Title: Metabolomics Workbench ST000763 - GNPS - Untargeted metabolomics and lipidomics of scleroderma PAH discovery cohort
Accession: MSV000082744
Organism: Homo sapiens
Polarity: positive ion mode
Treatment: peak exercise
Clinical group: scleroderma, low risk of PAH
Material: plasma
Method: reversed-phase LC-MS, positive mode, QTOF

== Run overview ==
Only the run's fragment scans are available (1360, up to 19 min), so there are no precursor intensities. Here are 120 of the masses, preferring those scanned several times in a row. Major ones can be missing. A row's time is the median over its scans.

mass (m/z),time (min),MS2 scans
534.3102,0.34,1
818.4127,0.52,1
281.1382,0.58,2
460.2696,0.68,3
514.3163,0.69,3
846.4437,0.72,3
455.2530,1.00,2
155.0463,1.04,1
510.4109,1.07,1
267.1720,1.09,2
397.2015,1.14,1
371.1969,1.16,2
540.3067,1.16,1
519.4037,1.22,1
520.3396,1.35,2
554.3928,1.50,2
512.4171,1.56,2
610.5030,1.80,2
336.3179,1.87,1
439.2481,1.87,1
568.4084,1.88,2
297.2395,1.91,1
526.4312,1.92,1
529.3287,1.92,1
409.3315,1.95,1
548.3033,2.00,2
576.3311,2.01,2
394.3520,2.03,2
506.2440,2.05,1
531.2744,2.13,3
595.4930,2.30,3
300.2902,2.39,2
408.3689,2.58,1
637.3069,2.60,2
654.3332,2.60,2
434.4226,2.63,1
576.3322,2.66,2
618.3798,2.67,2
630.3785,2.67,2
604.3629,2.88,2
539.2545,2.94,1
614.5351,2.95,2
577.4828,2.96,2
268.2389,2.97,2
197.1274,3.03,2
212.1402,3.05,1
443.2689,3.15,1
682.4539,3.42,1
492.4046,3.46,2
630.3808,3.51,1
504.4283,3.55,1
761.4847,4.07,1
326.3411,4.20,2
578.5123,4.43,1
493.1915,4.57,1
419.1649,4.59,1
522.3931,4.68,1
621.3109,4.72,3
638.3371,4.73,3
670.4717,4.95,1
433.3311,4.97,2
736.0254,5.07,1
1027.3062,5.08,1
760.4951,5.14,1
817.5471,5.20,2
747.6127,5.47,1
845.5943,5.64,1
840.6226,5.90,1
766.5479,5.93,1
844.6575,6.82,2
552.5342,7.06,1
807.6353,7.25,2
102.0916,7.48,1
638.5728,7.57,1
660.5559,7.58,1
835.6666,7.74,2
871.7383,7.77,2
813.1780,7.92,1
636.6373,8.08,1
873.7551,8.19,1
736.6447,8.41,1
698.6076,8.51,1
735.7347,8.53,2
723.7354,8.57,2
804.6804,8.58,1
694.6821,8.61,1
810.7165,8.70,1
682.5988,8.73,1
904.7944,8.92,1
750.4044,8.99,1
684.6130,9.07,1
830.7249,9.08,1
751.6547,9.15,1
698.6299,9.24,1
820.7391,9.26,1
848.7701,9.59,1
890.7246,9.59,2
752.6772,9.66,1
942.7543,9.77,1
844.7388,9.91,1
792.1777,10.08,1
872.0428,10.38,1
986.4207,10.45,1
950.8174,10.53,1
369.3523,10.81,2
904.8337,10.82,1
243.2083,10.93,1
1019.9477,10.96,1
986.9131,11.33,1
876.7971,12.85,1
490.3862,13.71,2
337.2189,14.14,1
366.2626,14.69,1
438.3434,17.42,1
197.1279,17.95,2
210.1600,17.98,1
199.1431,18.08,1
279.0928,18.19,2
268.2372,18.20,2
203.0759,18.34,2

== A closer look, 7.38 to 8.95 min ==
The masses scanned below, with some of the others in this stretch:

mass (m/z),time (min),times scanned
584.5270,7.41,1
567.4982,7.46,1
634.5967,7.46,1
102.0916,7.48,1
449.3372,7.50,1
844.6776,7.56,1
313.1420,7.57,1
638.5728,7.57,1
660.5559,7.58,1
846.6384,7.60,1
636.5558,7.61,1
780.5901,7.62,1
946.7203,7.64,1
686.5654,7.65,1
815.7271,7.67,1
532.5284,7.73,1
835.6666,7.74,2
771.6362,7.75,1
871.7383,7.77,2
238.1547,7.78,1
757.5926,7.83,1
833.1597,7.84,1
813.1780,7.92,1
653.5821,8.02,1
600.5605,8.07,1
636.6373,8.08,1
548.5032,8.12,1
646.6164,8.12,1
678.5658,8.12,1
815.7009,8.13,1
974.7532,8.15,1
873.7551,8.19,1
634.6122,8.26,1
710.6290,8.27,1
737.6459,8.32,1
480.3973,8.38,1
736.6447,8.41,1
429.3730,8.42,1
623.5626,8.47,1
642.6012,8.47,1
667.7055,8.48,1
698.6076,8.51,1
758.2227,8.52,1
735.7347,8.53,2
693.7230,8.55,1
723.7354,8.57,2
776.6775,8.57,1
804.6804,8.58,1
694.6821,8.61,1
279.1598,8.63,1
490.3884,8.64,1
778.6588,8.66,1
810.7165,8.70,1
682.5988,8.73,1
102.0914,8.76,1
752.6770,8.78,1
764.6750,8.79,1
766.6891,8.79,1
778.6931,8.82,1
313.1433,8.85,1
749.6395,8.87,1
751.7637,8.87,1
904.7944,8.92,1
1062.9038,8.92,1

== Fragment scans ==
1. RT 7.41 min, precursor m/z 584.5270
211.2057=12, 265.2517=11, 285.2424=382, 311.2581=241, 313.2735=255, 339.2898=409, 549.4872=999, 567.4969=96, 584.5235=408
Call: DG 32:1, C35H66O5, [M+NH4]+; diacylglycerol by its class-specific fragments.
Annotated peaks:
- 285.2424 C17H33O3+
- 311.2581 C19H35O3+
- 313.2735 C19H37O3+
- 339.2898 C21H39O3+
- 549.4872 C35H65O4+ loss of H2O + NH3
- 567.4969 C35H67O5+ loss of NH3
- 584.5235 C35H70NO5+ (precursor)

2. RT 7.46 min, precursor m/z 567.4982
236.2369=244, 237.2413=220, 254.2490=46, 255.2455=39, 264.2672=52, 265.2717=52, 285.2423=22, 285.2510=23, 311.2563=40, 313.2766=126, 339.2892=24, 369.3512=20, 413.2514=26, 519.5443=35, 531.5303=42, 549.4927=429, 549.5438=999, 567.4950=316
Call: Comes out with scan 1, and the two masses fit one molecule, C35H66O5, as [M+NH4]+ there and [M+H]+ here. The ion is then C35H67O5+.

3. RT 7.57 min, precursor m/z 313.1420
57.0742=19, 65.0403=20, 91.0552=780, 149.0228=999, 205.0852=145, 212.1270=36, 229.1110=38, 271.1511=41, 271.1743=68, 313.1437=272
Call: [M+H]+ of C19H20O4: Benzyl butyl phthalate, CCCCOC(=O)c1ccccc1C(=O)OCc1ccccc1, or an isomer much like it. (p = 0.96).
Annotated peaks:
- 91.0552 C7H7+
- 149.0228 C8H5O3+ loss of C11H16O
- 205.0852 C12H13O3+ loss of C7H8O
- 313.1437 C19H21O4+ (precursor)
Ranked candidates for C19H20O4 [M+H]+:
- 42% Benzyl butyl phthalate, CCCCOC(=O)c1ccccc1C(=O)OCc1ccccc1
- 58% not listed

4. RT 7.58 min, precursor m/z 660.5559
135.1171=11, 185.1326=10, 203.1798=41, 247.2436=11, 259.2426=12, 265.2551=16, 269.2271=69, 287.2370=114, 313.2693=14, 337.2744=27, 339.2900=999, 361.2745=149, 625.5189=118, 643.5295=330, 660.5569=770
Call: Ion formula C39H75NNaO5+; adduct and structure open. This ion alone may not settle the call. (p = 0.97).
Annotated peaks:
- 203.1798 C15H23+
- 269.2271 C20H29+
- 287.2370 C20H31O+
- 339.2900 C21H39O3+
- 361.2745 C23H37O3+
- 643.5295 C39H72NaO5+ loss of NH3
- 660.5569 C39H75NNaO5+ (precursor)

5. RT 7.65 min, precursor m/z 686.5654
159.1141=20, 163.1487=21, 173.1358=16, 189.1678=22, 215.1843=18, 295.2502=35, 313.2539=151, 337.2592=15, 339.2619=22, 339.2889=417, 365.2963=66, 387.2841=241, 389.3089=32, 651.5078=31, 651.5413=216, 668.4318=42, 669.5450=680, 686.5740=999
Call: Best ion formula, uncertain: C43H74NO5+. The selected precursor is its M+2 isotope peak.

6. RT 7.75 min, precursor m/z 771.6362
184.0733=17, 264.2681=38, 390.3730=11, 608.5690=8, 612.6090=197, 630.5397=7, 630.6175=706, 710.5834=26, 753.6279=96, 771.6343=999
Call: Likely formula C44H87N2O6P ([M+H]+, ion C44H88N2O6P+). (p = 0.99). Likely class: Organic phosphoric acids and derivatives.
Annotated peaks:
- 264.2681 C18H34N+
- 612.6090 C42H78NO+
- 630.6175 C42H80NO2+ loss of C2H8NO4P
- 753.6279 C44H86N2O5P+ loss of H2O
- 771.6343 C44H88N2O6P+ (precursor)

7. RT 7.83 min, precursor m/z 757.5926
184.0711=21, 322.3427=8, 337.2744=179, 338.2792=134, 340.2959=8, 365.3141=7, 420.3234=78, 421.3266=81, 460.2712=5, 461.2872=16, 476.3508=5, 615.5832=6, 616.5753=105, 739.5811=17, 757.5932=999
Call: Best ion formula, uncertain: C43H83NO7P+. The selected precursor is its M+1 isotope peak.

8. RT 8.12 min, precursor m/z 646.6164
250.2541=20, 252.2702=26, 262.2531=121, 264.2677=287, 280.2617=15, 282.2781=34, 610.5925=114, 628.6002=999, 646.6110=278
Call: Probably Cer 42:3;O2, C42H79NO3, as [M+H]+. A better scan would help confirm this. (p = 0.79).
Annotated peaks:
- 262.2531 C18H32N+
- 264.2677 C18H34N+
- 610.5925 C42H76NO+ loss of 2 H2O
- 628.6002 C42H78NO2+ loss of H2O
- 646.6110 C42H80NO3+ (precursor)

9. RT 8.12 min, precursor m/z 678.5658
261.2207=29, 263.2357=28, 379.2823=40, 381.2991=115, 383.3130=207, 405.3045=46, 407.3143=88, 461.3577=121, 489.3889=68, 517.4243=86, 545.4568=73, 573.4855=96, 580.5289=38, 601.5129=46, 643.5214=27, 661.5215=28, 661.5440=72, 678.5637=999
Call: Best ion formula, uncertain: C41H76NO6+. (p = 0.76). Likely class: Glycerolipids.
Annotated peaks:
- 261.2207 C18H29O+
- 263.2357 C18H31O+
- 381.2991 C23H41O4+
- 407.3143 C25H43O4+
- 517.4243 C33H57O4+ loss of C8H19NO2
- 545.4568 C35H61O4+ loss of C6H15NO2
- 573.4855 C37H65O4+ loss of C4H11NO2
- 580.5289 C36H70NO4+ loss of C5H6O2
- 661.5440 C41H73O6+ loss of NH3
- 678.5637 C41H76NO6+ (precursor)

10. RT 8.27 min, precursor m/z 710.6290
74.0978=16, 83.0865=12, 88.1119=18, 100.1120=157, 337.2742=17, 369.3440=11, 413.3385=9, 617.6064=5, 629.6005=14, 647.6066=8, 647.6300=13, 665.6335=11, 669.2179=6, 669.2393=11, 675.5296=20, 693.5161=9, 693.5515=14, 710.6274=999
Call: Low-mass fragments fit 100.1120 C6H14N+, 88.1119 C5H14N+, 83.0865 C6H11+.

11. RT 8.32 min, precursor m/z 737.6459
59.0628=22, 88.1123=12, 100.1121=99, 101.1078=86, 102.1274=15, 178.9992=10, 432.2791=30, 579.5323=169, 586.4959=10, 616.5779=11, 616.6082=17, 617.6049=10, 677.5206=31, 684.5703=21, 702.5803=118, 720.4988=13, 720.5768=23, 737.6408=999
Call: Low-mass fragments fit 102.1274 C6H16N+, 101.1078 C5H13N2+, 100.1121 C6H14N+, 88.1123 C5H14N+.

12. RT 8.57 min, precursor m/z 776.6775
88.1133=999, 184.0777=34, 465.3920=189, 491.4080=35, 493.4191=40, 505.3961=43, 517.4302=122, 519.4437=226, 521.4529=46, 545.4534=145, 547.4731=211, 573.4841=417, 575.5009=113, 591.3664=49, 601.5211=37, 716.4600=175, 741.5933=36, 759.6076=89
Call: Best ion formula, uncertain: C48H90NO6+. A better scan would help confirm this.

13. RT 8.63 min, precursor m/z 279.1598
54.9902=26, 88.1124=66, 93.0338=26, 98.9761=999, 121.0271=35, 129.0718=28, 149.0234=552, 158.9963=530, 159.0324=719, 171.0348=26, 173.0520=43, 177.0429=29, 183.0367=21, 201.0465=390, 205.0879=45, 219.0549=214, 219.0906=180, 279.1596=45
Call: Probably not a sample metabolite as such: calcium adduct ion, CaC10H27N2O4+. (p = 0.73)

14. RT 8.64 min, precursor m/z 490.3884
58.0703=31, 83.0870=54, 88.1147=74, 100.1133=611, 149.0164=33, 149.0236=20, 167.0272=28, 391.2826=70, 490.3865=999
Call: Ion formula C30H52NO4+; adduct and structure open. A better scan would help confirm this.

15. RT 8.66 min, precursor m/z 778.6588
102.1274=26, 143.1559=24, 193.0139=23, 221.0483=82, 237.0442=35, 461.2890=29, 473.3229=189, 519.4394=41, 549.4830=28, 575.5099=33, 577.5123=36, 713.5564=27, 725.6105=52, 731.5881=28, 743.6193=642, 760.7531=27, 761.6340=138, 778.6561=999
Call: Precursor loses NH3 to 761.6340, H2O + NH3 to 743.6193.

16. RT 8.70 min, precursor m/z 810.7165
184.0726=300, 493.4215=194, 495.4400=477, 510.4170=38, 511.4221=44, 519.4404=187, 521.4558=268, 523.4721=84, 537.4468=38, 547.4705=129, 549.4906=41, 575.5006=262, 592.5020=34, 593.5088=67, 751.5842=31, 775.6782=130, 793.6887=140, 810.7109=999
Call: Precursor loses NH3 to 793.6887, H2O + NH3 to 775.6782.

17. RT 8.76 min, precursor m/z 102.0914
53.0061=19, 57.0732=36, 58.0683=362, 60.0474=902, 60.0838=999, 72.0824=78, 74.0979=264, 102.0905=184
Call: Best ion formula, uncertain: C5H12NO+.

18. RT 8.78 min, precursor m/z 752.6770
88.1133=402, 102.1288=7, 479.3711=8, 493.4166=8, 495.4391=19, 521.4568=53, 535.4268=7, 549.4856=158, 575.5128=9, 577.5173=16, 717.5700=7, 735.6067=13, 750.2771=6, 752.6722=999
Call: Best ion formula, uncertain: C46H90NO6+. A better scan would help confirm this.

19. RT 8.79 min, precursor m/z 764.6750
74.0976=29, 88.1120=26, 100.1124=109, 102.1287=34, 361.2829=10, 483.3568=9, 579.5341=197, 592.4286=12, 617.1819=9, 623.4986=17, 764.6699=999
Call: Low-mass fragments fit 102.1287 C6H16N+, 100.1124 C6H14N+, 88.1120 C5H14N+.

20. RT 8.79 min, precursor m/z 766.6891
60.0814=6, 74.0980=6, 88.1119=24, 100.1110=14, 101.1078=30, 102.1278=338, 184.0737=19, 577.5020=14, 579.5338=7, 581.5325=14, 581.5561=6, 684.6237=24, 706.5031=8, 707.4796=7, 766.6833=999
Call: Low-mass fragments fit 102.1278 C6H16N+, 101.1078 C5H13N2+, 88.1119 C5H14N+.

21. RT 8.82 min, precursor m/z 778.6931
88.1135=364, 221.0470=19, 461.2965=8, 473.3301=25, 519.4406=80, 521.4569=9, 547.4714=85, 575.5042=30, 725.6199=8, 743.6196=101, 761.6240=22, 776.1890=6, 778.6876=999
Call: Best ion formula, uncertain: C48H92NO6+.

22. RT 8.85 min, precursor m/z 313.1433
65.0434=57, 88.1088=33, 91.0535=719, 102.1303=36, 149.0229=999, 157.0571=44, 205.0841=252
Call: [M+H]+ of C19H20O4; probably Benzyl butyl phthalate, CCCCOC(=O)c1ccccc1C(=O)OCc1ccccc1 or a near isomer. (p = 0.81).
Annotated peaks:
- 91.0535 C7H7+
- 149.0229 C8H5O3+ loss of C11H16O
Ranked candidates for C19H20O4 [M+H]+:
- 45% Benzyl butyl phthalate, CCCCOC(=O)c1ccccc1C(=O)OCc1ccccc1
- 55% not listed

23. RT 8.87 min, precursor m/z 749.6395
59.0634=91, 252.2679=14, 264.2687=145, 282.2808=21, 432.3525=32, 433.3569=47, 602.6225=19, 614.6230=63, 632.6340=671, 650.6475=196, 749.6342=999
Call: Formula candidates: C45H85N2O6+ 0.24.

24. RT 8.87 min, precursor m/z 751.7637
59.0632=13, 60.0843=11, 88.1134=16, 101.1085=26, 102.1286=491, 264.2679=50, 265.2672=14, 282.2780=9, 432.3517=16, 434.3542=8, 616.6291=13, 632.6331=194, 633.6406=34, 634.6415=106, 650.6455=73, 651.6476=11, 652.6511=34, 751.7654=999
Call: Low-mass fragments fit 102.1286 C6H16N+. Formula candidates: C48H99N2O3+ 0.17.

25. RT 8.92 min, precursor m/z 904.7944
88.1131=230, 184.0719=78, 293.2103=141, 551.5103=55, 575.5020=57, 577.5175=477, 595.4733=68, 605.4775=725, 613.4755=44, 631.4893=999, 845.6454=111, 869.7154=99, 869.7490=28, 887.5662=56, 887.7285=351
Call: Best ion formula, uncertain: C56H106NO7+. (p = 0.57).
Annotated peaks:
- 293.2103 C18H29O3+
- 575.5020 C37H67O4+
- 577.5175 C37H69O4+
- 605.4775 C37H65O6+

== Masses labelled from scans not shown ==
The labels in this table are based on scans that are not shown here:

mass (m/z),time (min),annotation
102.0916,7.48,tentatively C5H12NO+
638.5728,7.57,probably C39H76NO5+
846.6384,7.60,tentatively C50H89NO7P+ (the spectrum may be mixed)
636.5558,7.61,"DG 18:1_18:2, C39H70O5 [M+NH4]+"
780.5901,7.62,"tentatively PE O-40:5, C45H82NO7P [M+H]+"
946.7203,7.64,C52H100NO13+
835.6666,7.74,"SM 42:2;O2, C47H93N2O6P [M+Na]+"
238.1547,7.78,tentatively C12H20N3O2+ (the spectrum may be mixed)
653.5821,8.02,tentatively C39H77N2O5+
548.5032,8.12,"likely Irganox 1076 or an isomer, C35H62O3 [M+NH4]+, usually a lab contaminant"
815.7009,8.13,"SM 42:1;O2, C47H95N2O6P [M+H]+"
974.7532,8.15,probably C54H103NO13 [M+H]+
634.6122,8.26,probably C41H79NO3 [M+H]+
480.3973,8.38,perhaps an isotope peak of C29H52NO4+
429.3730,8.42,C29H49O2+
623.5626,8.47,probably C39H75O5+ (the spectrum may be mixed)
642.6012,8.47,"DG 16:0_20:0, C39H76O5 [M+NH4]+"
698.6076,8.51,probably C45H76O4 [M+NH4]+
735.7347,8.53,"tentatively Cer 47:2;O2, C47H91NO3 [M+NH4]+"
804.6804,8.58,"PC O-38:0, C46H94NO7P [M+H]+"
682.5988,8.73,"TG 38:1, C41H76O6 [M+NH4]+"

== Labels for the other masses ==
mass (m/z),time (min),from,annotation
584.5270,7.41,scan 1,"DG 32:1, C35H66O5 [M+NH4]+"
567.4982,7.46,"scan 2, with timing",probably [M+H]+ of the molecule that gives 584.5270 (DG 32:1)
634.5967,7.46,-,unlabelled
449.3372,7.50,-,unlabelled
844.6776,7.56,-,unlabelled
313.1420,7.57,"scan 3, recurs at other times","Benzyl butyl phthalate or an isomer, C19H20O4 [M+H]+, usually a lab contaminant (perhaps background, or a peak's tail)"
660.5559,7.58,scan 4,probably C39H75NNaO5+
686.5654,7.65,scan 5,perhaps an isotope peak of C43H74NO5+
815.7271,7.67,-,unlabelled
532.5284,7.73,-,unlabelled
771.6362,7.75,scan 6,probably C44H87N2O6P [M+H]+
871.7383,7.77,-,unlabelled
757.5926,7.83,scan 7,perhaps an isotope peak of C43H83NO7P+
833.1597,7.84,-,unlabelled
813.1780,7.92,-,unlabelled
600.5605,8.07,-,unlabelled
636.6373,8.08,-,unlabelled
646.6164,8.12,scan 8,"likely Cer 42:3;O2, C42H79NO3 [M+H]+"
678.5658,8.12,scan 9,tentatively C41H76NO6+
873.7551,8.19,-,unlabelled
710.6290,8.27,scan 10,unlabelled
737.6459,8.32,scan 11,unlabelled
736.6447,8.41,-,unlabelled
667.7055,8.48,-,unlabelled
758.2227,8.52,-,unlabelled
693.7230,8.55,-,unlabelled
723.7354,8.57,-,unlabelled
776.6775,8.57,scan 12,tentatively C48H90NO6+
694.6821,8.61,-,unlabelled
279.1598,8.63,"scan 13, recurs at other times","probably a calcium adduct ion (perhaps background, or a peak's tail)"
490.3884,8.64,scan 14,probably C30H52NO4+
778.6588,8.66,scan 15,unlabelled
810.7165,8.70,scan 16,unlabelled
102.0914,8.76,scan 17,tentatively C5H12NO+
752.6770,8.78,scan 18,tentatively C46H90NO6+
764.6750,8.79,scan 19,unlabelled
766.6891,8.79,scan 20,unlabelled
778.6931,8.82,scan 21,tentatively C48H92NO6+
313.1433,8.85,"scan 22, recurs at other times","likely Benzyl butyl phthalate or an isomer, C19H20O4 [M+H]+, usually a lab contaminant (perhaps background, or a peak's tail)"
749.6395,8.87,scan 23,unlabelled
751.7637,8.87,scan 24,unlabelled
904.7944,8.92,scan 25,tentatively C56H106NO7+
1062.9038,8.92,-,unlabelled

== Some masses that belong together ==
- At 7.41 min, 2 masses probably come from one molecule, DG 32:1 (C35H66O5): 584.5270 [M+NH4]+ and 567.4982 [M+H]+.